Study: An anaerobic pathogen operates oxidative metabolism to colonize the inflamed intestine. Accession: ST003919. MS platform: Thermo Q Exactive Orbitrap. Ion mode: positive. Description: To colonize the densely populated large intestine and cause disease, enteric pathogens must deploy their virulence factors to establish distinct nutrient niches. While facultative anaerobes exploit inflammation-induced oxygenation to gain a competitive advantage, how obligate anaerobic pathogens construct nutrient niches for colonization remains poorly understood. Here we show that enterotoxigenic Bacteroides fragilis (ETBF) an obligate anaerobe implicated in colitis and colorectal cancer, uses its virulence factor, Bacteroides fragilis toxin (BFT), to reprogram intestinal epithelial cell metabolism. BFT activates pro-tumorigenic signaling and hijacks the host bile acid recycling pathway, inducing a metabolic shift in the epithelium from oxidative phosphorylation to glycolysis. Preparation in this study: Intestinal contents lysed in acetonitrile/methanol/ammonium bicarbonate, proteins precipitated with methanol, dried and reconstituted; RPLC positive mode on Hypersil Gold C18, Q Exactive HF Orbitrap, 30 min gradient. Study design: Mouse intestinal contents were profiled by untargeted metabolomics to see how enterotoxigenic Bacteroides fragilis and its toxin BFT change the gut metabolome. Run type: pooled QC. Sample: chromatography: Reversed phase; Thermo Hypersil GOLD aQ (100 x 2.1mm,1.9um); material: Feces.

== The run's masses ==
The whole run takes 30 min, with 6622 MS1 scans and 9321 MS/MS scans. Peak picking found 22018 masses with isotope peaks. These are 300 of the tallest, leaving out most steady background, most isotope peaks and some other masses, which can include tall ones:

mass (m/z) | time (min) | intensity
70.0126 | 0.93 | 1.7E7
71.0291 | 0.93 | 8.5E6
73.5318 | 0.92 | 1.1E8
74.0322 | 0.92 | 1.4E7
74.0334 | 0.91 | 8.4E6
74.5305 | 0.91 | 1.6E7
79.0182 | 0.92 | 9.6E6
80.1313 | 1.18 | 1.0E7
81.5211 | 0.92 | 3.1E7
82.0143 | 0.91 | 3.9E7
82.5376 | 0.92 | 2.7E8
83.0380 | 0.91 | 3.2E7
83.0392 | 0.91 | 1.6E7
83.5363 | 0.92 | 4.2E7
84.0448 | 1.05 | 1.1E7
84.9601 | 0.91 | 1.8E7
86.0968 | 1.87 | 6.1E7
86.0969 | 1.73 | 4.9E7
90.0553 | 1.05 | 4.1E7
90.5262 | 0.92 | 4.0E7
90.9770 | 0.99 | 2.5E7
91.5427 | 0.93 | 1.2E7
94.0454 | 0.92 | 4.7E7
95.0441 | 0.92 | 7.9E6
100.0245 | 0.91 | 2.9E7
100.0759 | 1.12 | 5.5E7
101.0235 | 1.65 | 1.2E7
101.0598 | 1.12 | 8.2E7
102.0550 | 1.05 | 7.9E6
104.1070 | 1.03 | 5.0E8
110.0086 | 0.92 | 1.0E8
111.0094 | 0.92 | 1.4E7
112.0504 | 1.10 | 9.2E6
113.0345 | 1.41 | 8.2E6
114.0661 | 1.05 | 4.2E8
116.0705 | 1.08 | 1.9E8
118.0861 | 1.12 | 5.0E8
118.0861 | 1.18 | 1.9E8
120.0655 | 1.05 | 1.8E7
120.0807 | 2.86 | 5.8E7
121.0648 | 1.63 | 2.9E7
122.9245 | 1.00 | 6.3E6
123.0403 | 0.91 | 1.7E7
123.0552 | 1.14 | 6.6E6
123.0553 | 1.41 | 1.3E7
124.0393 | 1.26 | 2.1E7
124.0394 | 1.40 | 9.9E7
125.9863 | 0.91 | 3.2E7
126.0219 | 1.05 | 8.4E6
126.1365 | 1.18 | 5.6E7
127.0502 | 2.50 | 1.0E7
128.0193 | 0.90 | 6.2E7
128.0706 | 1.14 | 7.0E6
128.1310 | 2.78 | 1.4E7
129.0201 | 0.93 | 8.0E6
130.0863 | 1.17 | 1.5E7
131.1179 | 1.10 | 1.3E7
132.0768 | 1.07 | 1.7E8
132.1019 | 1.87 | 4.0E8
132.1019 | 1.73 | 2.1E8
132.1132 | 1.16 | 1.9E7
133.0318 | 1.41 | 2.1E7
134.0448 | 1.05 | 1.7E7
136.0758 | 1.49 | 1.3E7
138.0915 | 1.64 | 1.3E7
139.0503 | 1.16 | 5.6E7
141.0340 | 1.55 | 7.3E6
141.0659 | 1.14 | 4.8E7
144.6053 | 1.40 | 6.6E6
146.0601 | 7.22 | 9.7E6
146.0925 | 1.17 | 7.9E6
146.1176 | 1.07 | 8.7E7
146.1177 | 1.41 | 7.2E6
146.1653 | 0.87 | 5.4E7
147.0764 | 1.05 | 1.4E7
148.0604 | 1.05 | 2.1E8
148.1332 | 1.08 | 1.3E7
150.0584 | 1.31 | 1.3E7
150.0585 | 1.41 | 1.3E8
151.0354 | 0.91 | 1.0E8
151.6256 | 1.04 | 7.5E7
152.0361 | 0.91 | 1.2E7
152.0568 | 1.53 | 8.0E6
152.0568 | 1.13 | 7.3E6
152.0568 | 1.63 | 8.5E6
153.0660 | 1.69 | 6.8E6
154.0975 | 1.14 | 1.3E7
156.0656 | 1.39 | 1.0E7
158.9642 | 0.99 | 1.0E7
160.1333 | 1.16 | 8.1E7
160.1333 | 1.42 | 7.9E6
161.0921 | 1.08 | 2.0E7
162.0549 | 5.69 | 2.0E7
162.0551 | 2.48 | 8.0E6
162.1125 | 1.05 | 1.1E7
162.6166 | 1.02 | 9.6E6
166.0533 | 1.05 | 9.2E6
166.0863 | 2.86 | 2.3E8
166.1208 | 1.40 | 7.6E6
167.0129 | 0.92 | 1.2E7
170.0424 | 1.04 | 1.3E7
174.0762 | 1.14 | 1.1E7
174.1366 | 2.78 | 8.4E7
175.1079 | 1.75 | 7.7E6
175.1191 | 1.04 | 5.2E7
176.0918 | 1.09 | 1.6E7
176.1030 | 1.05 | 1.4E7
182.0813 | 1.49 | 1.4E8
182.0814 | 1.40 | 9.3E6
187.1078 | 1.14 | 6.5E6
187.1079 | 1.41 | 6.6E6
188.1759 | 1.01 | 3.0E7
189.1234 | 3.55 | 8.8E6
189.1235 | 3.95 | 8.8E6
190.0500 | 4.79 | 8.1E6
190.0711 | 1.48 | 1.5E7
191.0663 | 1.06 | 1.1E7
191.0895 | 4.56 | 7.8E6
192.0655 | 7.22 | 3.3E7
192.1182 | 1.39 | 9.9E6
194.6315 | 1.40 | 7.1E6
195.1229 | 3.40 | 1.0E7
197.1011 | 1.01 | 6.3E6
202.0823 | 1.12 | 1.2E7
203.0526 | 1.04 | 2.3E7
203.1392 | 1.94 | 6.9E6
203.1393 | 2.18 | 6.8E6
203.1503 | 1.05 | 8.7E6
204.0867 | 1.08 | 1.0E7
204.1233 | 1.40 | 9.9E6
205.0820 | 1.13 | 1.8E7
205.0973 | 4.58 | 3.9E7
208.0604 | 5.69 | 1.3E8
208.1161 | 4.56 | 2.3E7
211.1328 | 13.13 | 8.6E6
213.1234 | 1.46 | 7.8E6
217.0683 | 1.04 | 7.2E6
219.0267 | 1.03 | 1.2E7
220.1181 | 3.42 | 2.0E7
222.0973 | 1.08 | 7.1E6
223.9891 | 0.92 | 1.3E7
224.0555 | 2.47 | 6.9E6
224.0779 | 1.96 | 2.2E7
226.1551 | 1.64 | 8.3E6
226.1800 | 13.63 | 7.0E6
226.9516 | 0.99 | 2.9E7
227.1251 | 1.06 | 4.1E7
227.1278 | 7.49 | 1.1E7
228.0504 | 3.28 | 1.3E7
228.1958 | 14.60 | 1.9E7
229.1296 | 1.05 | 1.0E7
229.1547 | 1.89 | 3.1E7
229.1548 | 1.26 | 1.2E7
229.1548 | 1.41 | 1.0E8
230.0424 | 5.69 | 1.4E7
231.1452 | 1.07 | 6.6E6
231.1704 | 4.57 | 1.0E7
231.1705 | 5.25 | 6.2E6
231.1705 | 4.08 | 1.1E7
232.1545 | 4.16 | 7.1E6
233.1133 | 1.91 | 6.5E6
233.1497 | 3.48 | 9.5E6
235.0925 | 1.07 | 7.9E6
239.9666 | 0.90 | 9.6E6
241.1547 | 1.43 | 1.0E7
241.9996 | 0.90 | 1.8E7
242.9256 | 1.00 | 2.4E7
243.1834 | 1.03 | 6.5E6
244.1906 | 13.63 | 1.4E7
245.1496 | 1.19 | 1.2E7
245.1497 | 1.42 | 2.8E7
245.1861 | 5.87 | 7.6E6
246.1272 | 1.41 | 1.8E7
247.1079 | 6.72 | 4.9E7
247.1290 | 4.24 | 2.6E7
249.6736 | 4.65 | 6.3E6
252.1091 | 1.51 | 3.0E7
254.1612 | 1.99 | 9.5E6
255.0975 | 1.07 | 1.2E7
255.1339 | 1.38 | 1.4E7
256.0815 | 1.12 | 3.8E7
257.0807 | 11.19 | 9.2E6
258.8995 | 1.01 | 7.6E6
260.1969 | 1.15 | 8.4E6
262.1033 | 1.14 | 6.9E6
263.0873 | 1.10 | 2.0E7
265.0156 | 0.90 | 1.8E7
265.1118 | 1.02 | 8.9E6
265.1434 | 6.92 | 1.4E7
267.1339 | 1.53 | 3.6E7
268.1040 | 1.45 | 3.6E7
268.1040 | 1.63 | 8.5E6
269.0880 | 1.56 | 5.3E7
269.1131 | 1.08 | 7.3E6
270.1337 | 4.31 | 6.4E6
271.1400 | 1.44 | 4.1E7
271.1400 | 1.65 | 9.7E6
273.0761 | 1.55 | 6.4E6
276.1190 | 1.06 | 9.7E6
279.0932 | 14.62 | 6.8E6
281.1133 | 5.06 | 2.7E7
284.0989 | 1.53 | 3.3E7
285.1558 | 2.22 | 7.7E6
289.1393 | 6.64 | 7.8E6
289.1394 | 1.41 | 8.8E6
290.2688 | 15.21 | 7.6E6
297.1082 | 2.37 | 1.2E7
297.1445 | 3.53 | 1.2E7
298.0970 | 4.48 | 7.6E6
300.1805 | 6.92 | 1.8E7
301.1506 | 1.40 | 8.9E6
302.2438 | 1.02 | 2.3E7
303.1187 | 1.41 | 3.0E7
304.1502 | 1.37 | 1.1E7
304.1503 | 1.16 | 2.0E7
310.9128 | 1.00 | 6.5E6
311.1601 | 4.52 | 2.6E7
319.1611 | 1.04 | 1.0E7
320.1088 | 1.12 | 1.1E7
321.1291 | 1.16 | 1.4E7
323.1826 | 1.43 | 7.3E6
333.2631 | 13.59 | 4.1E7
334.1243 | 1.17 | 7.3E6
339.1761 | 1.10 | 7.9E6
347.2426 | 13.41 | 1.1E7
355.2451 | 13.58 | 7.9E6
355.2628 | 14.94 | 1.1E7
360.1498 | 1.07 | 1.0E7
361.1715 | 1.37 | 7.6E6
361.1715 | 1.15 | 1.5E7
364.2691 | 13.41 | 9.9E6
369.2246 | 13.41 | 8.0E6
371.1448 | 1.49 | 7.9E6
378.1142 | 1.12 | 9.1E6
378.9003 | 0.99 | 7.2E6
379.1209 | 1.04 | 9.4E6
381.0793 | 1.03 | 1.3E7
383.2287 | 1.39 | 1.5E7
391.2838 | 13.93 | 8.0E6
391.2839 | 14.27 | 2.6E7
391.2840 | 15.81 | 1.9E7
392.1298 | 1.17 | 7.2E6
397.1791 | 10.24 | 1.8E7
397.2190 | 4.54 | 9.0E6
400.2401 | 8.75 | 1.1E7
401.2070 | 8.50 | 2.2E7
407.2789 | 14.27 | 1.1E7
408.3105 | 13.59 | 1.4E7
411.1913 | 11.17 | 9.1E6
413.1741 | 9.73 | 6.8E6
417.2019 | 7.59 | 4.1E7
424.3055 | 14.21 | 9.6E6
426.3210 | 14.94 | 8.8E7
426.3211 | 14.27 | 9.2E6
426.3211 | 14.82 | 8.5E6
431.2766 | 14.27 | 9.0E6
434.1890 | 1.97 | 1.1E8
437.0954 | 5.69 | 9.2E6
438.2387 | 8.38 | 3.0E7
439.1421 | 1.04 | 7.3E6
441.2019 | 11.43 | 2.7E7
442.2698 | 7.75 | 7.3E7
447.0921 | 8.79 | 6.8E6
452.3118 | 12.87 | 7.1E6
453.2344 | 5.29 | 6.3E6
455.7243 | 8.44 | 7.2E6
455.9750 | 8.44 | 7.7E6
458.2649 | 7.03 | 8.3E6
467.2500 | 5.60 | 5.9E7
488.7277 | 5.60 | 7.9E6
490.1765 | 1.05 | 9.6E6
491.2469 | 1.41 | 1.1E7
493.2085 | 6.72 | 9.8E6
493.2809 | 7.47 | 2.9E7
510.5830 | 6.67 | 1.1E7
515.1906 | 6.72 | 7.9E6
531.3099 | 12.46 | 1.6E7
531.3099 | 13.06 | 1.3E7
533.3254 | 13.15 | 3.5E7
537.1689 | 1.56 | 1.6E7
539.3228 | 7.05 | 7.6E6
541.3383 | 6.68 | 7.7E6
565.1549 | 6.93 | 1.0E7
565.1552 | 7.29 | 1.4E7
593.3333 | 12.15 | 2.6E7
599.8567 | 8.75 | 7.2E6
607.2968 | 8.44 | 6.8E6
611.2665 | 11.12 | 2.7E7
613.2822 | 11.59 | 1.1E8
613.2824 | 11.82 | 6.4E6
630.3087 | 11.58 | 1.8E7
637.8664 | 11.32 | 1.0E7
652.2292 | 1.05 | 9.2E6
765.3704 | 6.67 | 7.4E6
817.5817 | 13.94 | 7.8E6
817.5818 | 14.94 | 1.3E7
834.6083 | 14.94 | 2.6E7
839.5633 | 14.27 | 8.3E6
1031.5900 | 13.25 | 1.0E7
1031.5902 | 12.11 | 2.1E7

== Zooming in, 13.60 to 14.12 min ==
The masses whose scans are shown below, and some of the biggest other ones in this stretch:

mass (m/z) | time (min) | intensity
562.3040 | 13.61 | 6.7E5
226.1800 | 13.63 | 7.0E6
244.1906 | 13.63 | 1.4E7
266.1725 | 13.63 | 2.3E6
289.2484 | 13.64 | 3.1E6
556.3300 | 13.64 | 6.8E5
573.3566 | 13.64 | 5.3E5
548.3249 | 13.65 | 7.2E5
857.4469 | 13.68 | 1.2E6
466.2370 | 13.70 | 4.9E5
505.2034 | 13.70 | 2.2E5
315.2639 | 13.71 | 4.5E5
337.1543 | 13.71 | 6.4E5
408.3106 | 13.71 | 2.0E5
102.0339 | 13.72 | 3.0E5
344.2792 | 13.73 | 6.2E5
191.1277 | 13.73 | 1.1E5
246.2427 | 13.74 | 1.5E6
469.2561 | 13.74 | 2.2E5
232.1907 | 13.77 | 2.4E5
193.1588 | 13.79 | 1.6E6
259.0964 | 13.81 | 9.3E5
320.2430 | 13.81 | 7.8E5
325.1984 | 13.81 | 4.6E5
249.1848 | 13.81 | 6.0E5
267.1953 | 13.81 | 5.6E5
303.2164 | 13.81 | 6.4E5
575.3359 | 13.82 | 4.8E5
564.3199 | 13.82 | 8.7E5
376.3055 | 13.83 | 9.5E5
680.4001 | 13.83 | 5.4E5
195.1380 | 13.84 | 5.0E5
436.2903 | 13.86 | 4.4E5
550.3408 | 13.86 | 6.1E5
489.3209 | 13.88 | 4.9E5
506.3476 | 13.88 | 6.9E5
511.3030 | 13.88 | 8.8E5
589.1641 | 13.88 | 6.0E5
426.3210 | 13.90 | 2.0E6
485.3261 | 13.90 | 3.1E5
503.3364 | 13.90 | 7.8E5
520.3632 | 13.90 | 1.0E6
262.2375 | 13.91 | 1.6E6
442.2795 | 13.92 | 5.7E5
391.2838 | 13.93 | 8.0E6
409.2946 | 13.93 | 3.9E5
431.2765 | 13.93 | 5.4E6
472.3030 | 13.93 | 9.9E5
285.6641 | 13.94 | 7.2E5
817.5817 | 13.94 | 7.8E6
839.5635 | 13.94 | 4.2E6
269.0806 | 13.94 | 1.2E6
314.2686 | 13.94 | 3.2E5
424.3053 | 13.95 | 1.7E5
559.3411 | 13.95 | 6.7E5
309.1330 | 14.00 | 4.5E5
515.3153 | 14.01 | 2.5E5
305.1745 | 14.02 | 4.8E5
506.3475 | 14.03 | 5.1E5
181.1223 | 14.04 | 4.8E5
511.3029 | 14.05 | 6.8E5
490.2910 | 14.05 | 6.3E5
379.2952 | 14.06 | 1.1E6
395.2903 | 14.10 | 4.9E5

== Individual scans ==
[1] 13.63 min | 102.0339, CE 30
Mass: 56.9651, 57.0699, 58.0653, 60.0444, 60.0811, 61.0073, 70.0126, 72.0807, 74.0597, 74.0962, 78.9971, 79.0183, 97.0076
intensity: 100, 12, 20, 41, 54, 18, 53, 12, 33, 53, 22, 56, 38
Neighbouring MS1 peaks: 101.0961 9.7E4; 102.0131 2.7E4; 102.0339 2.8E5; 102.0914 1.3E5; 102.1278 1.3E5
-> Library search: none. Formula: undetermined. The spectrum may be mixed.

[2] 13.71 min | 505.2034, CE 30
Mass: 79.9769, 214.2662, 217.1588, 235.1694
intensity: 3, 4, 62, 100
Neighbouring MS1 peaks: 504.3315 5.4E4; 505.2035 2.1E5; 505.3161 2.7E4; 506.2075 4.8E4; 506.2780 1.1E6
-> Tentative composition C24H34NaO10+. A better scan would help confirm this. (p = 0.75).
Peak formulas, by exact mass:
217.1588 C15H21O+
235.1694 C15H23O2+

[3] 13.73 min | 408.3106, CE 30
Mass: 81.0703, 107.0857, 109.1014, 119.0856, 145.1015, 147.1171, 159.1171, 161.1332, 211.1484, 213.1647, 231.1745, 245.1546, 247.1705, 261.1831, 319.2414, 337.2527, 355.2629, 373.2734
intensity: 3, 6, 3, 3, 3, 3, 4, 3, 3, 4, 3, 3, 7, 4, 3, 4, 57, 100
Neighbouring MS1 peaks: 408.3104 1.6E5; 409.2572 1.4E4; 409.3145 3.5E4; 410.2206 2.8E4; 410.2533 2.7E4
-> [M+NH4]+ of C24H38O4; a weak lead is 7alpha-hydroxy-3-oxo-5beta-cholan-24-oate, CC(CCC(=O)O)C1CCC2C3C(O)CC4CC(=O)CCC4(C)C3CCC12C or something close to it. (p = 0.65). Class: Steroids and steroid derivatives.
Peak formulas, by exact mass:
107.0857 C8H11+
159.1171 C12H15+
355.2629 C24H35O2+ (loss of 2 H2O + NH3)
373.2734 C24H37O3+ (loss of H2O + NH3)

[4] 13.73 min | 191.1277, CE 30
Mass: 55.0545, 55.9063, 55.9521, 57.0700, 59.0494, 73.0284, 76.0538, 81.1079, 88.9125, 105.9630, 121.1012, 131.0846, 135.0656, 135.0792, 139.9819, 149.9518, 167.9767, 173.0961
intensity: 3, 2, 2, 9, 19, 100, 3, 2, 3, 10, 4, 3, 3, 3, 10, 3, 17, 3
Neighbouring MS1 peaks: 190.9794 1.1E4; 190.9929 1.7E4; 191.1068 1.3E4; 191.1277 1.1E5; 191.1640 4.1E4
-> Likely formula C9H18O4 ([M+H]+, ion C9H19O4+). (p = 0.74).
Peak formulas, by exact mass:
57.0700 C4H9+
59.0494 C3H7O+
73.0284 C3H5O2+
Ranked candidates for C9H18O4 [M+H]+:
13% 2-(2-butoxyethoxy)ethyl formate, CCCCOCCOCCOC=O
87% none of these

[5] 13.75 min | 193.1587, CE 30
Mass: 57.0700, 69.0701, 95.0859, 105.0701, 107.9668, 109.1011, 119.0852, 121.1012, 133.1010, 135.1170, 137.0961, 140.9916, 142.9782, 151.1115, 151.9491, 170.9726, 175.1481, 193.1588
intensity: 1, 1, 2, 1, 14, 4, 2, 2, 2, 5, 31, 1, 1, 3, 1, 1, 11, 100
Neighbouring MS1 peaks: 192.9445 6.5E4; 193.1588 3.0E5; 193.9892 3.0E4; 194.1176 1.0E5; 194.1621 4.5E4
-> Likely formula C13H20O ([M+H]+, ion C13H21O+). (p = 0.78).
Peak formulas, by exact mass:
57.0700 C4H9+
95.0859 C7H11+ (loss of C6H10O)
105.0701 C8H9+ (loss of C5H12O)
109.1011 C8H13+ (loss of C5H8O)
119.0852 C9H11+ (loss of C4H10O)
121.1012 C9H13+ (loss of C4H8O)
133.1010 C10H13+ (loss of C3H8O)
135.1170 C10H15+ (loss of C3H6O)
137.0961 C9H13O+ (loss of C4H8)
151.1115 C10H15O+ (loss of C3H6)
175.1481 C13H19+ (loss of H2O)
193.1588 C13H21O+ precursor
Ranked candidates for C13H20O [M+H]+:
27% Ionone, CC(=O)C=CC1C(C)=CCCC1(C)C
4% 3,5,5-trimethyl-6-(2-methylprop-1-enyl)cyclohex-3-en-1-one, CC(C)=CC1C(=O)CC(C)=CC1(C)C
69% none of these

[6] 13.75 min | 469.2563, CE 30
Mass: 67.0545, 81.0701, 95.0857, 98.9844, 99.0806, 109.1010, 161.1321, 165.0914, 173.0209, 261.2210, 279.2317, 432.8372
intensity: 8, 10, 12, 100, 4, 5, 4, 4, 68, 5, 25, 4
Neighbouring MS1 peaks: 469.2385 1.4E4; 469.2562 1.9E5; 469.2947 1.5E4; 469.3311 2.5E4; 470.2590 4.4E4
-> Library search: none. Tentative formulas, best first: C21H42O9P+, score 0.73. If right, neutral C21H41O9P, [M+H]+. If C21H42O9P+: assigned ions: 279.2317 C18H31O2+, 261.2210 C18H29O+, 173.0209 C3H10O6P+, 165.0914 C10H13O2+, 161.1321 C12H17+, 109.1010 C8H13+, 99.0806 C6H11O+, 98.9844 H4O4P+, 95.0857 C7H11+, 81.0701 C6H9+, 67.0545 C5H7+.

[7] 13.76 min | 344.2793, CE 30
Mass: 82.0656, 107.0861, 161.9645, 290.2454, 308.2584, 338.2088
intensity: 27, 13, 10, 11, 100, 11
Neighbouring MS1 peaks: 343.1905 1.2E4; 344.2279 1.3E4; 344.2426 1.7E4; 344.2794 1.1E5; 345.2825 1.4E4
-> Tentative composition C19H38NO4+. (p = 0.82).
Peak formulas, by exact mass:
82.0656 C5H8N+
107.0861 C8H11+
308.2584 C19H34NO2+ (loss of 2 H2O)
Ranked candidates:
5% CCC1C(=O)NCCCC(O)(CC)CCCC(CCO)CCC1O as [M+H]+ (in silico)
4% 5,6-dihydroxy-19-methyl-1-oxacyclononadec-3-en-2-one, CC1CCCCCCCCCCCCC(O)C(O)C=CC(=O)O1 as [M+NH4]+
3% CC1C(O)CCC(CCCCCCCCCC(O)CC(=O)O)N1C as [M+H]+
88% none of these

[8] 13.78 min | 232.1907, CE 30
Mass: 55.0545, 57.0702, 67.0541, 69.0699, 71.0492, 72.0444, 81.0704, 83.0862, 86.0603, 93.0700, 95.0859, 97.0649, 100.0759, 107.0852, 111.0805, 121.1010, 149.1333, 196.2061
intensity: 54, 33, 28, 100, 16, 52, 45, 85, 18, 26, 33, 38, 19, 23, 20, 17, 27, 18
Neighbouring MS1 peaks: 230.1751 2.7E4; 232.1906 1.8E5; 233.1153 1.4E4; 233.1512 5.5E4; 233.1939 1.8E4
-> Likely formula C12H25NO3 ([M+H]+, ion C12H26NO3+). (p = 0.79).
Peak formulas, by exact mass:
55.0545 C4H7+
57.0702 C4H9+
67.0541 C5H7+
69.0699 C5H9+
71.0492 C4H7O+
72.0444 C3H6NO+
81.0704 C6H9+
83.0862 C6H11+
86.0603 C4H8NO+
93.0700 C7H9+
95.0859 C7H11+
97.0649 C6H9O+
100.0759 C5H10NO+
107.0852 C8H11+
111.0805 C7H11O+
121.1010 C9H13+
149.1333 C11H17+

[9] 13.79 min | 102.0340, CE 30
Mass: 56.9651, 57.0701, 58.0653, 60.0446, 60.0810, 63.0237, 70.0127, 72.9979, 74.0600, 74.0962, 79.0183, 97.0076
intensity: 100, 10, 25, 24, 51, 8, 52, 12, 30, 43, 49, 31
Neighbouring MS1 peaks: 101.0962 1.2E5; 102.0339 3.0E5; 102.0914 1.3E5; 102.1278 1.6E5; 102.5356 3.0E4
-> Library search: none. Formula: undetermined. The spectrum may be mixed.

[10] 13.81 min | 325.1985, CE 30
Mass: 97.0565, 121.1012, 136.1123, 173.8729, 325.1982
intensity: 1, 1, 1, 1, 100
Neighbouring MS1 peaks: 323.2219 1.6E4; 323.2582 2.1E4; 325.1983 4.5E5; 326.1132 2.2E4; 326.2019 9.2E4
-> Composition C16H30NaO5+; not identified further. This ion alone may not settle the call.

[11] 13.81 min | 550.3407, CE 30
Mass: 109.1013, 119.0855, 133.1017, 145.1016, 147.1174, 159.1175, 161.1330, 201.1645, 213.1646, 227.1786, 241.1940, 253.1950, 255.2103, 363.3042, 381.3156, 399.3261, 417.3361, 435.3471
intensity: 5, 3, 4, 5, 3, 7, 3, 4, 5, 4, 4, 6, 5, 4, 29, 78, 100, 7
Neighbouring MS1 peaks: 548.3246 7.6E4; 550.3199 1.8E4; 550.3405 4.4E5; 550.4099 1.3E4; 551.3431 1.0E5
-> Likely formula C27H48O8S ([M+NH4]+, ion C27H52NO8S+).

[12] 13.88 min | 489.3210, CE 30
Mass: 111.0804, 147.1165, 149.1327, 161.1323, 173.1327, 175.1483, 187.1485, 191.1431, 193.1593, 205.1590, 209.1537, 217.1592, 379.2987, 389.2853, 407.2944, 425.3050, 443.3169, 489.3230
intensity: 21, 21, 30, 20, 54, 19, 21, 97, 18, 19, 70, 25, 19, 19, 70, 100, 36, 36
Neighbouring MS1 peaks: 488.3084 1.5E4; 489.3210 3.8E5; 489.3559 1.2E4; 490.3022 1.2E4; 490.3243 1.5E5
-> Composition C29H45O6+; not identified further. (p = 0.99).
Peak formulas, by exact mass:
111.0804 C7H11O+
147.1165 C11H15+
149.1327 C11H17+
161.1323 C12H17+
173.1327 C13H17+
175.1483 C13H19+
187.1485 C14H19+
191.1431 C13H19O+
193.1593 C13H21O+
205.1590 C14H21O+
209.1537 C13H21O2+
217.1592 C15H21O+
379.2987 C27H39O+
389.2853 C28H37O+
407.2944 C28H39O2+
425.3050 C28H41O3+ (loss of CH2O2 + H2O)
443.3169 C28H43O4+ (loss of CH2O2)
489.3230 C29H45O6+ precursor

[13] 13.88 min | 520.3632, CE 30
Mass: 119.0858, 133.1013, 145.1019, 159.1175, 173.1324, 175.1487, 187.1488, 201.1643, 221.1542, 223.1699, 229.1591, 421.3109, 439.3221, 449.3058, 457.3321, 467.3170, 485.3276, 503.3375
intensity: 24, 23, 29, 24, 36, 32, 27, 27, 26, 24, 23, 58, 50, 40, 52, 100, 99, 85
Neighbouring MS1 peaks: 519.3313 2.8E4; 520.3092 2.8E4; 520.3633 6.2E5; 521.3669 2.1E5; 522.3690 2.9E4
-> Likely formula C30H46O6 ([M+NH4]+, ion C30H50NO6+). (p = 0.99).
Peak formulas, by exact mass:
119.0858 C9H11+
133.1013 C10H13+
145.1019 C11H13+
159.1175 C12H15+
173.1324 C13H17+
175.1487 C13H19+
187.1488 C14H19+
201.1643 C15H21+
221.1542 C14H21O2+
223.1699 C14H23O2+
229.1591 C16H21O+
421.3109 C29H41O2+
439.3221 C29H43O3+
449.3058 C30H41O3+
457.3321 C29H45O4+ (loss of CH5NO2)
467.3170 C30H43O4+ (loss of 2 H2O + NH3)
485.3276 C30H45O5+ (loss of H2O + NH3)
503.3375 C30H47O6+ (loss of NH3)

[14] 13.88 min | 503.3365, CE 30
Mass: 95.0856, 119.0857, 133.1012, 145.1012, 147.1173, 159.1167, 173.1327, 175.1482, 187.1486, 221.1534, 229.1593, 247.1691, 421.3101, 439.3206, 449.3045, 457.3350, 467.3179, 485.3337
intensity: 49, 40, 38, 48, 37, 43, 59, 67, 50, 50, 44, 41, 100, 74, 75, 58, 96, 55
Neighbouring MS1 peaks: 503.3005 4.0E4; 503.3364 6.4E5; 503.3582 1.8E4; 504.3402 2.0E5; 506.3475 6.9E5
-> Appears at about the same time as scan 13, and together they fit one molecule, C30H46O6, as [M+NH4]+ there and [M+H]+ here. So this ion is probably C30H47O6+.
Peak formulas, by exact mass:
95.0856 C7H11+
119.0857 C9H11+
133.1012 C10H13+
145.1012 C11H13+
147.1173 C11H15+
159.1167 C12H15+
173.1327 C13H17+
175.1482 C13H19+
187.1486 C14H19+
221.1534 C14H21O2+
229.1593 C16H21O+
247.1691 C16H23O2+
421.3101 C29H41O2+
439.3206 C29H43O3+ (loss of CH2O2 + H2O)
449.3045 C30H41O3+ (loss of 3 H2O)

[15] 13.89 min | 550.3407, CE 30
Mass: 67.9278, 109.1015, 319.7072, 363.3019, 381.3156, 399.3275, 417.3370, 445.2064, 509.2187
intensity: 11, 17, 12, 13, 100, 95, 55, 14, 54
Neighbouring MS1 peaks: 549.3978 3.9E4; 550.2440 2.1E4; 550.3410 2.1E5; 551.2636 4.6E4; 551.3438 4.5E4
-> Composition C27H52NO8S+; not identified further.

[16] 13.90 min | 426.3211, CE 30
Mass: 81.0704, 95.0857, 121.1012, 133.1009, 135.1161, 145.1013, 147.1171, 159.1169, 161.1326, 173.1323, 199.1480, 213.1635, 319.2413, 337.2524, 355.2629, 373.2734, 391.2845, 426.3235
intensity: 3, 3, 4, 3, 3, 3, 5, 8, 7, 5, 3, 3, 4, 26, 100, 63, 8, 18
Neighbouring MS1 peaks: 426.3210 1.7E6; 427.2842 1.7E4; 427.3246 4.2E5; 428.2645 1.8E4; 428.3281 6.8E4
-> [M+NH4]+ of C24H40O5, probably Muricholic acid, CC(CCC(=O)O)C1CCC2C3C(O)C(O)C4CC(O)CCC4(C)C3CCC12C. (p = 0.72). Class: Steroids and steroid derivatives.
Peak formulas, by exact mass:
147.1171 C11H15+
159.1169 C12H15+
161.1326 C12H17+
173.1323 C13H17+
337.2524 C24H33O+
355.2629 C24H35O2+
373.2734 C24H37O3+ (loss of 2 H2O + NH3)
391.2845 C24H39O4+ (loss of H2O + NH3)
426.3235 C24H44NO5+ precursor
Ranked candidates for C24H40O5 [M+NH4]+:
72% Muricholic acid, CC(CCC(=O)O)C1CCC2C3C(O)C(O)C4CC(O)CCC4(C)C3CCC12C
5% CC(CCC(=O)O)C1CCC2C3C(O)CC4CC(O)CCC4(C)C3C(O)CC12C
23% none of these

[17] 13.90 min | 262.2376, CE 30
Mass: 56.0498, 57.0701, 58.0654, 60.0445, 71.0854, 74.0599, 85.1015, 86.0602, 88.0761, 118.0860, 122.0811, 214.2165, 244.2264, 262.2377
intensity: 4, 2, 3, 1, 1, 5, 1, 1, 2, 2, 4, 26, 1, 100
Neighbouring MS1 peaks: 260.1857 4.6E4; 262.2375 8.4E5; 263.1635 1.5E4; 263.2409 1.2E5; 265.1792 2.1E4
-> Composition C14H32NO3+; not identified further. (p = 0.98).
Peak formulas, by exact mass:
56.0498 C3H6N+
57.0701 C4H9+
58.0654 C3H8N+
74.0599 C3H8NO+
88.0761 C4H10NO+
118.0860 C5H12NO2+
122.0811 C4H12NO3+
214.2165 C13H28NO+ (loss of CH4O2)
244.2264 C14H30NO2+ (loss of H2O)
262.2377 C14H32NO3+ precursor

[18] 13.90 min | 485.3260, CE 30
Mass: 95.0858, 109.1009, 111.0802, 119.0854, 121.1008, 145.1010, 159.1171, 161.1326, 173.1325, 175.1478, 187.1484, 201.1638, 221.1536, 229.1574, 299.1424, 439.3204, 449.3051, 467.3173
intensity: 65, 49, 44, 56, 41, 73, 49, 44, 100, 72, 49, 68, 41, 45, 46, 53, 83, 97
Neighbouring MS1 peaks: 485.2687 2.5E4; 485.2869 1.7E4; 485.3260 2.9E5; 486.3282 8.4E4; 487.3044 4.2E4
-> Elutes with scan 13, and together they fit one molecule, C30H46O6, as [M+NH4]+ there and [M+H-H2O]+ here. The ion is then C30H45O5+.
Peak formulas, by exact mass:
95.0858 C7H11+
109.1009 C8H13+
119.0854 C9H11+
121.1008 C9H13+
145.1010 C11H13+
159.1171 C12H15+
161.1326 C12H17+
173.1325 C13H17+
175.1478 C13H19+
187.1484 C14H19+
201.1638 C15H21+
439.3204 C29H43O3+ (loss of CH2O2)
449.3051 C30H41O3+ (loss of 2 H2O)
467.3173 C30H43O4+ (loss of H2O)

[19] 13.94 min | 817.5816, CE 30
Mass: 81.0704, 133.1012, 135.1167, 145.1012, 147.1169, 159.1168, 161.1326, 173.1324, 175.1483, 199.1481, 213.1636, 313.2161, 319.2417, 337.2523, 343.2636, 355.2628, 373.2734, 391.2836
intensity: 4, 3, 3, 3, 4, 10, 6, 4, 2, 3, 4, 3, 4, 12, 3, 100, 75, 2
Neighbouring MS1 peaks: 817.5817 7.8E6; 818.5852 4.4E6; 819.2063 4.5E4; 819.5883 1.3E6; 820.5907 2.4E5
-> Composition C48H81O10+; not identified further. (p = 1.00). Class: Steroids and steroid derivatives.
Peak formulas, by exact mass:
147.1169 C11H15+
159.1168 C12H15+
161.1326 C12H17+
319.2417 C24H31+
337.2523 C24H33O+
355.2628 C24H35O2+
373.2734 C24H37O3+

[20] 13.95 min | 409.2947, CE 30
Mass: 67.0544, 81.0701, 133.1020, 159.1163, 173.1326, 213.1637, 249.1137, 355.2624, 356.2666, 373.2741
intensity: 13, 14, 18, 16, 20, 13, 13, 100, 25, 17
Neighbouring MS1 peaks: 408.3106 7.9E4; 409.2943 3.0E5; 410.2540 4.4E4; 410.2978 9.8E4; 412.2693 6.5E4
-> [M+H]+ of C24H40O5; a weak lead is cholic acid, CC(CCC(=O)O)C1CCC2C3C(O)CC4CC(O)CCC4(C)C3CC(O)C12C or something close to it. (p = 0.62). Class: Steroids and steroid derivatives.
Peak formulas, by exact mass:
67.0544 C5H7+
81.0701 C6H9+
133.1020 C10H13+
159.1163 C12H15+
173.1326 C13H17+
213.1637 C16H21+
355.2624 C24H35O2+ (loss of 3 H2O)
373.2741 C24H37O3+ (loss of 2 H2O)
Ranked candidates for C24H40O5 [M+H]+:
23% cholic acid, CC(CCC(=O)O)C1CCC2C3C(O)CC4CC(O)CCC4(C)C3CC(O)C12C
8% CC(CCC(=O)O)C1CC(O)C2C3CCC4CC(O)CCC4(C)C3C(O)CC12C
7% 1,3,12-Trihydroxycholan-24-oic acid, CC(CCC(=O)O)C1CCC2C3CCC4CC(O)CC(O)C4(C)C3CC(O)C12C
7% avicholic acid, CC(CCC(=O)O)C1C(O)CC2C3C(O)CC4CC(O)CCC4(C)C3CCC21C
7% 3beta,5alpha,6beta-Trihydroxycholan-24-oic Acid, CC(CCC(=O)O)C1CCC2C3CC(O)C4(O)CC(O)CCC4(C)C3CCC12C
48% none of these

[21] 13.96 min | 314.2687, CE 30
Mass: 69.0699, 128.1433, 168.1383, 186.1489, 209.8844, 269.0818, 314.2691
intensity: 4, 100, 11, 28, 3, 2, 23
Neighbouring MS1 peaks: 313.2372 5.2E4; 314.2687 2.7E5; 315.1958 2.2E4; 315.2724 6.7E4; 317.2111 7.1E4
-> Composition C18H36NO3+; not identified further. (p = 0.99).
Peak formulas, by exact mass:
69.0699 C5H9+
128.1433 C8H18N+
168.1383 C10H18NO+
186.1489 C10H20NO2+
314.2691 C18H36NO3+ precursor

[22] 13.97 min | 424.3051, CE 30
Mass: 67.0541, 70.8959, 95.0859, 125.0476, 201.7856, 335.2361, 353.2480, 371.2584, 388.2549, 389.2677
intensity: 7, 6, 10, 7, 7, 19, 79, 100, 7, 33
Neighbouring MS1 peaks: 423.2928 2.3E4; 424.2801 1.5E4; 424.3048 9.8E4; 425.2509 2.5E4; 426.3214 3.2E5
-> Likely 3-Dehydrocholic acid, CC(CCC(=O)O)C1CCC2C3C(O)CC4CC(=O)CCC4(C)C3CC(O)C12C or a close isomer (C24H38O5, [M+NH4]+). (p = 0.81). Class: Steroids and steroid derivatives.
Peak formulas, by exact mass:
67.0541 C5H7+
95.0859 C7H11+
335.2361 C24H31O+
353.2480 C24H33O2+
371.2584 C24H35O3+ (loss of 2 H2O + NH3)
389.2677 C24H37O4+ (loss of H2O + NH3)
Ranked candidates for C24H38O5 [M+NH4]+:
47% 3-Dehydrocholic acid, CC(CCC(=O)O)C1CCC2C3C(O)CC4CC(=O)CCC4(C)C3CC(O)C12C
53% none of these

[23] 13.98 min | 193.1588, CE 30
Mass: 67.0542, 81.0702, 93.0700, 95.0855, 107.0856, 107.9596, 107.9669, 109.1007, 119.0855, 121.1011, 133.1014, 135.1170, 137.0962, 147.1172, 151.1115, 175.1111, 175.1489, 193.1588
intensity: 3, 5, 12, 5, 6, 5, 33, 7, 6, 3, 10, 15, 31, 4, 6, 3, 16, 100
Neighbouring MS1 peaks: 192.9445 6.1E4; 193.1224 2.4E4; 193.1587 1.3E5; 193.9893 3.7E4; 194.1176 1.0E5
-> Composition C13H21O+; not identified further. (p = 1.00).
Peak formulas, by exact mass:
67.0542 C5H7+
81.0702 C6H9+
93.0700 C7H9+
95.0855 C7H11+ (loss of C6H10O)
107.0856 C8H11+ (loss of C5H10O)
109.1007 C8H13+ (loss of C5H8O)
119.0855 C9H11+ (loss of C4H10O)
121.1011 C9H13+ (loss of C4H8O)
133.1014 C10H13+ (loss of C3H8O)
135.1170 C10H15+ (loss of C3H6O)
137.0962 C9H13O+ (loss of C4H8)
147.1172 C11H15+ (loss of C2H6O)
151.1115 C10H15O+ (loss of C3H6)
175.1489 C13H19+ (loss of H2O)
193.1588 C13H21O+ precursor

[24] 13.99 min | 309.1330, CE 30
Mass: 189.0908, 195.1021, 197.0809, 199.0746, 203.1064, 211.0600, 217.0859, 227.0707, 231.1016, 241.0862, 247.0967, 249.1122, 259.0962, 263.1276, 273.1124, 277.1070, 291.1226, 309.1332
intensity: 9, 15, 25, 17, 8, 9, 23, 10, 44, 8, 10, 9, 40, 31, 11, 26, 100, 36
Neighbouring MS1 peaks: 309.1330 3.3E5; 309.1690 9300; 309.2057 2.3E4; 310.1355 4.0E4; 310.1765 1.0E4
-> Likely formula C16H20O6 ([M+H]+, ion C16H21O6+). (p = 0.95). Class: Prenol lipids.
Peak formulas, by exact mass:
189.0908 C12H13O2+
195.1021 C11H15O3+
197.0809 C10H13O4+
199.0746 C13H11O2+
203.1064 C13H15O2+
211.0600 C10H11O5+ (loss of C6H10O)
217.0859 C13H13O3+ (loss of C3H8O3)
227.0707 C14H11O3+
231.1016 C14H15O3+ (loss of C2H6O3)
241.0862 C15H13O3+
247.0967 C14H15O4+ (loss of C2H6O2)
249.1122 C14H17O4+ (loss of C2H4O2)
259.0962 C15H15O4+
263.1276 C15H19O4+ (loss of CH2O2)
273.1124 C16H17O4+ (loss of 2 H2O)
277.1070 C15H17O5+ (loss of CH4O)
291.1226 C16H19O5+ (loss of H2O)
309.1332 C16H21O6+ precursor

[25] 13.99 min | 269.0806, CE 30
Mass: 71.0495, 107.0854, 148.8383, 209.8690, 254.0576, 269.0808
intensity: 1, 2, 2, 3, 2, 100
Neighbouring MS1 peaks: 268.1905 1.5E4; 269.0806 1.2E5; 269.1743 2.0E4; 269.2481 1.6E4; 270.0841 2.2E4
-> Composition C16H13O4+; not identified further.

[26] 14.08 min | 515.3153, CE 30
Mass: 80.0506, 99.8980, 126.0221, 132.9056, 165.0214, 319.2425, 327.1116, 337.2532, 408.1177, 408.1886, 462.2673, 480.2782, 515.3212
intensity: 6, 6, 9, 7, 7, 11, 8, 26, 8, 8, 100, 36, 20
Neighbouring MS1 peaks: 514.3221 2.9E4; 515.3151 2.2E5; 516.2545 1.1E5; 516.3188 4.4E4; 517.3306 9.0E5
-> Tentative composition C26H47N2O6S+. (p = 0.79). Class: Steroids and steroid derivatives.
Peak formulas, by exact mass:
126.0221 C2H8NO3S+
165.0214 C5H9O4S+
462.2673 C26H40NO4S+ (loss of 2 H2O + NH3)
480.2782 C26H42NO5S+ (loss of H2O + NH3)
515.3212 C26H47N2O6S+ precursor

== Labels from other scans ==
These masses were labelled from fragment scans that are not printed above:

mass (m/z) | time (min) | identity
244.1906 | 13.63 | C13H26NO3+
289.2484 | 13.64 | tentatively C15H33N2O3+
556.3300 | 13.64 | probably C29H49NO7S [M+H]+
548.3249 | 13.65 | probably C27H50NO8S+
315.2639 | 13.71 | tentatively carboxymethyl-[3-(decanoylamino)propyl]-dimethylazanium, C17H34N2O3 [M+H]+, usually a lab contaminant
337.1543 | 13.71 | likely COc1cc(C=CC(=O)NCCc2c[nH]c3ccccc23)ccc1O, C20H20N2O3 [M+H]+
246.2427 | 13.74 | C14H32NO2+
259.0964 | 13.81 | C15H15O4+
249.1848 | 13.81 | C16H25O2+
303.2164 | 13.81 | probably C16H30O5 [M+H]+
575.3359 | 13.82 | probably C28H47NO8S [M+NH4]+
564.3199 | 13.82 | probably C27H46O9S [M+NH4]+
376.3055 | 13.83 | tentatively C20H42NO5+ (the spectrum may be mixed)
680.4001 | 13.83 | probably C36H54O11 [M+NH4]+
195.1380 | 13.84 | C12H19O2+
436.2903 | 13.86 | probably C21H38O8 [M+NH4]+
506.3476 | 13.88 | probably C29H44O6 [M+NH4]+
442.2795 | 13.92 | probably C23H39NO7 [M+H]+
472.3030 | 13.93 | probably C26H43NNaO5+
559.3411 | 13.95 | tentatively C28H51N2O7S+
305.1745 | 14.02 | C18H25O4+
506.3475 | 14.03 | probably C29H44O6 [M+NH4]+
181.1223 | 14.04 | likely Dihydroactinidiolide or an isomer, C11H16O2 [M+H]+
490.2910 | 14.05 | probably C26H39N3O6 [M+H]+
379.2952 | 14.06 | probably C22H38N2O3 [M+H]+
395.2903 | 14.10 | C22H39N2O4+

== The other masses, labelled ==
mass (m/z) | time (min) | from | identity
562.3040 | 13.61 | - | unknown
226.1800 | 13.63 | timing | probably [M+H-H2O]+ of the molecule that gives 244.1906 (C13H25NO3)
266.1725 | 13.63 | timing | probably [M+Na]+ of the molecule that gives 244.1906 (C13H25NO3)
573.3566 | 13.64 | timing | probably [M+NH4]+ of the molecule that gives 556.3300 (C29H49NO7S)
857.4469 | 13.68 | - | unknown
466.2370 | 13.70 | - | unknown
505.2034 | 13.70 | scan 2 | tentatively C24H34NaO10+
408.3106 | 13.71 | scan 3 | tentatively 7alpha-hydroxy-3-oxo-5beta-cholan-24-oate or an isomer, C24H38O4 [M+NH4]+
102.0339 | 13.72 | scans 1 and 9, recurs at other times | unknown (perhaps background, or a peak's tail)
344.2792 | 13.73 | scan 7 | tentatively C19H38NO4+
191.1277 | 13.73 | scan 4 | probably C9H18O4 [M+H]+
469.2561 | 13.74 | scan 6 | unknown
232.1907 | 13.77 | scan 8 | probably C12H25NO3 [M+H]+
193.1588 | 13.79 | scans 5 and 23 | probably C13H20O [M+H]+
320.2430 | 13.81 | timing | probably [M+NH4]+ of the molecule that gives 303.2164 (C16H30O5)
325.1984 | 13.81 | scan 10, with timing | probably [M+Na]+ of the molecule that gives 303.2164 (C16H30O5)
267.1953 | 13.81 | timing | probably [M+H-2H2O]+ of the molecule that gives 303.2164 (C16H30O5)
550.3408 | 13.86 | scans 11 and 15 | probably C27H48O8S [M+NH4]+
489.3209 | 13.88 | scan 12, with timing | probably [M+H]+ of the molecule that gives 506.3476 (C29H44O6)
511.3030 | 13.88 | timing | probably [M+Na]+ of the molecule that gives 506.3476 (C29H44O6)
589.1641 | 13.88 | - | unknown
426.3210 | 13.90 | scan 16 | likely Muricholic acid, C24H40O5 [M+NH4]+
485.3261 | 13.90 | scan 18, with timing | probably [M+H-H2O]+ of the molecule that gives 520.3632 (C30H46O6)
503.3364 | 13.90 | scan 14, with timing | probably [M+H]+ of the molecule that gives 520.3632 (C30H46O6)
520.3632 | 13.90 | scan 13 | probably C30H46O6 [M+NH4]+
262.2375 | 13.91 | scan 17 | C14H32NO3+
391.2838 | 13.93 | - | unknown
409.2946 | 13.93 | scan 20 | tentatively cholic acid or an isomer, C24H40O5 [M+H]+
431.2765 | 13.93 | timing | probably [M+Na]+ of the molecule that gives 409.2946 (tentatively cholic acid or an isomer)
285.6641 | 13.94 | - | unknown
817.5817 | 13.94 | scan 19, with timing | probably [2M+H]+ of the molecule that gives 409.2946 (tentatively cholic acid or an isomer)
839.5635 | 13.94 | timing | probably [2M+Na]+ of the molecule that gives 409.2946 (tentatively cholic acid or an isomer)
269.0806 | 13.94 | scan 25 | probably C16H13O4+
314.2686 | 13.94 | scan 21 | C18H36NO3+
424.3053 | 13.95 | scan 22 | likely 3-Dehydrocholic acid or an isomer, C24H38O5 [M+NH4]+
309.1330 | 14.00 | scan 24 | probably C16H20O6 [M+H]+
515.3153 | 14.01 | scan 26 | tentatively C26H47N2O6S+
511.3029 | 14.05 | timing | probably [M+Na]+ of the molecule that gives 506.3475 (C29H44O6)

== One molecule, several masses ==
- At 13.63 min, 3 masses probably come from one molecule, C13H25NO3: 244.1906 [M+H]+, 266.1725 [M+Na]+ and 226.1800 [M+H-H2O]+.
- At 13.64 min, 2 masses probably come from one molecule, C29H49NO7S: 556.3300 [M+H]+ and 573.3566 [M+NH4]+.
- At 13.81 min, 4 masses probably come from one molecule, C16H30O5: 303.2164 [M+H]+, 325.1984 [M+Na]+, 320.2430 [M+NH4]+ and 267.1953 [M+H-2H2O]+.
- At 13.88 min, 3 masses probably come from one molecule, C29H44O6: 506.3476 [M+NH4]+, 489.3209 [M+H]+ and 511.3030 [M+Na]+.
- At 13.90 min, 3 masses probably come from one molecule, C30H46O6: 520.3632 [M+NH4]+, 503.3364 [M+H]+ and 485.3261 [M+H-H2O]+.
- At 13.93 min, 4 masses probably come from one molecule, tentatively cholic acid or an isomer (C24H40O5): 409.2946 [M+H]+, 431.2765 [M+Na]+, 817.5817 [2M+H]+ and 839.5635 [2M+Na]+.
- At 14.03 min, 2 masses probably come from one molecule, C29H44O6: 506.3475 [M+NH4]+ and 511.3029 [M+Na]+.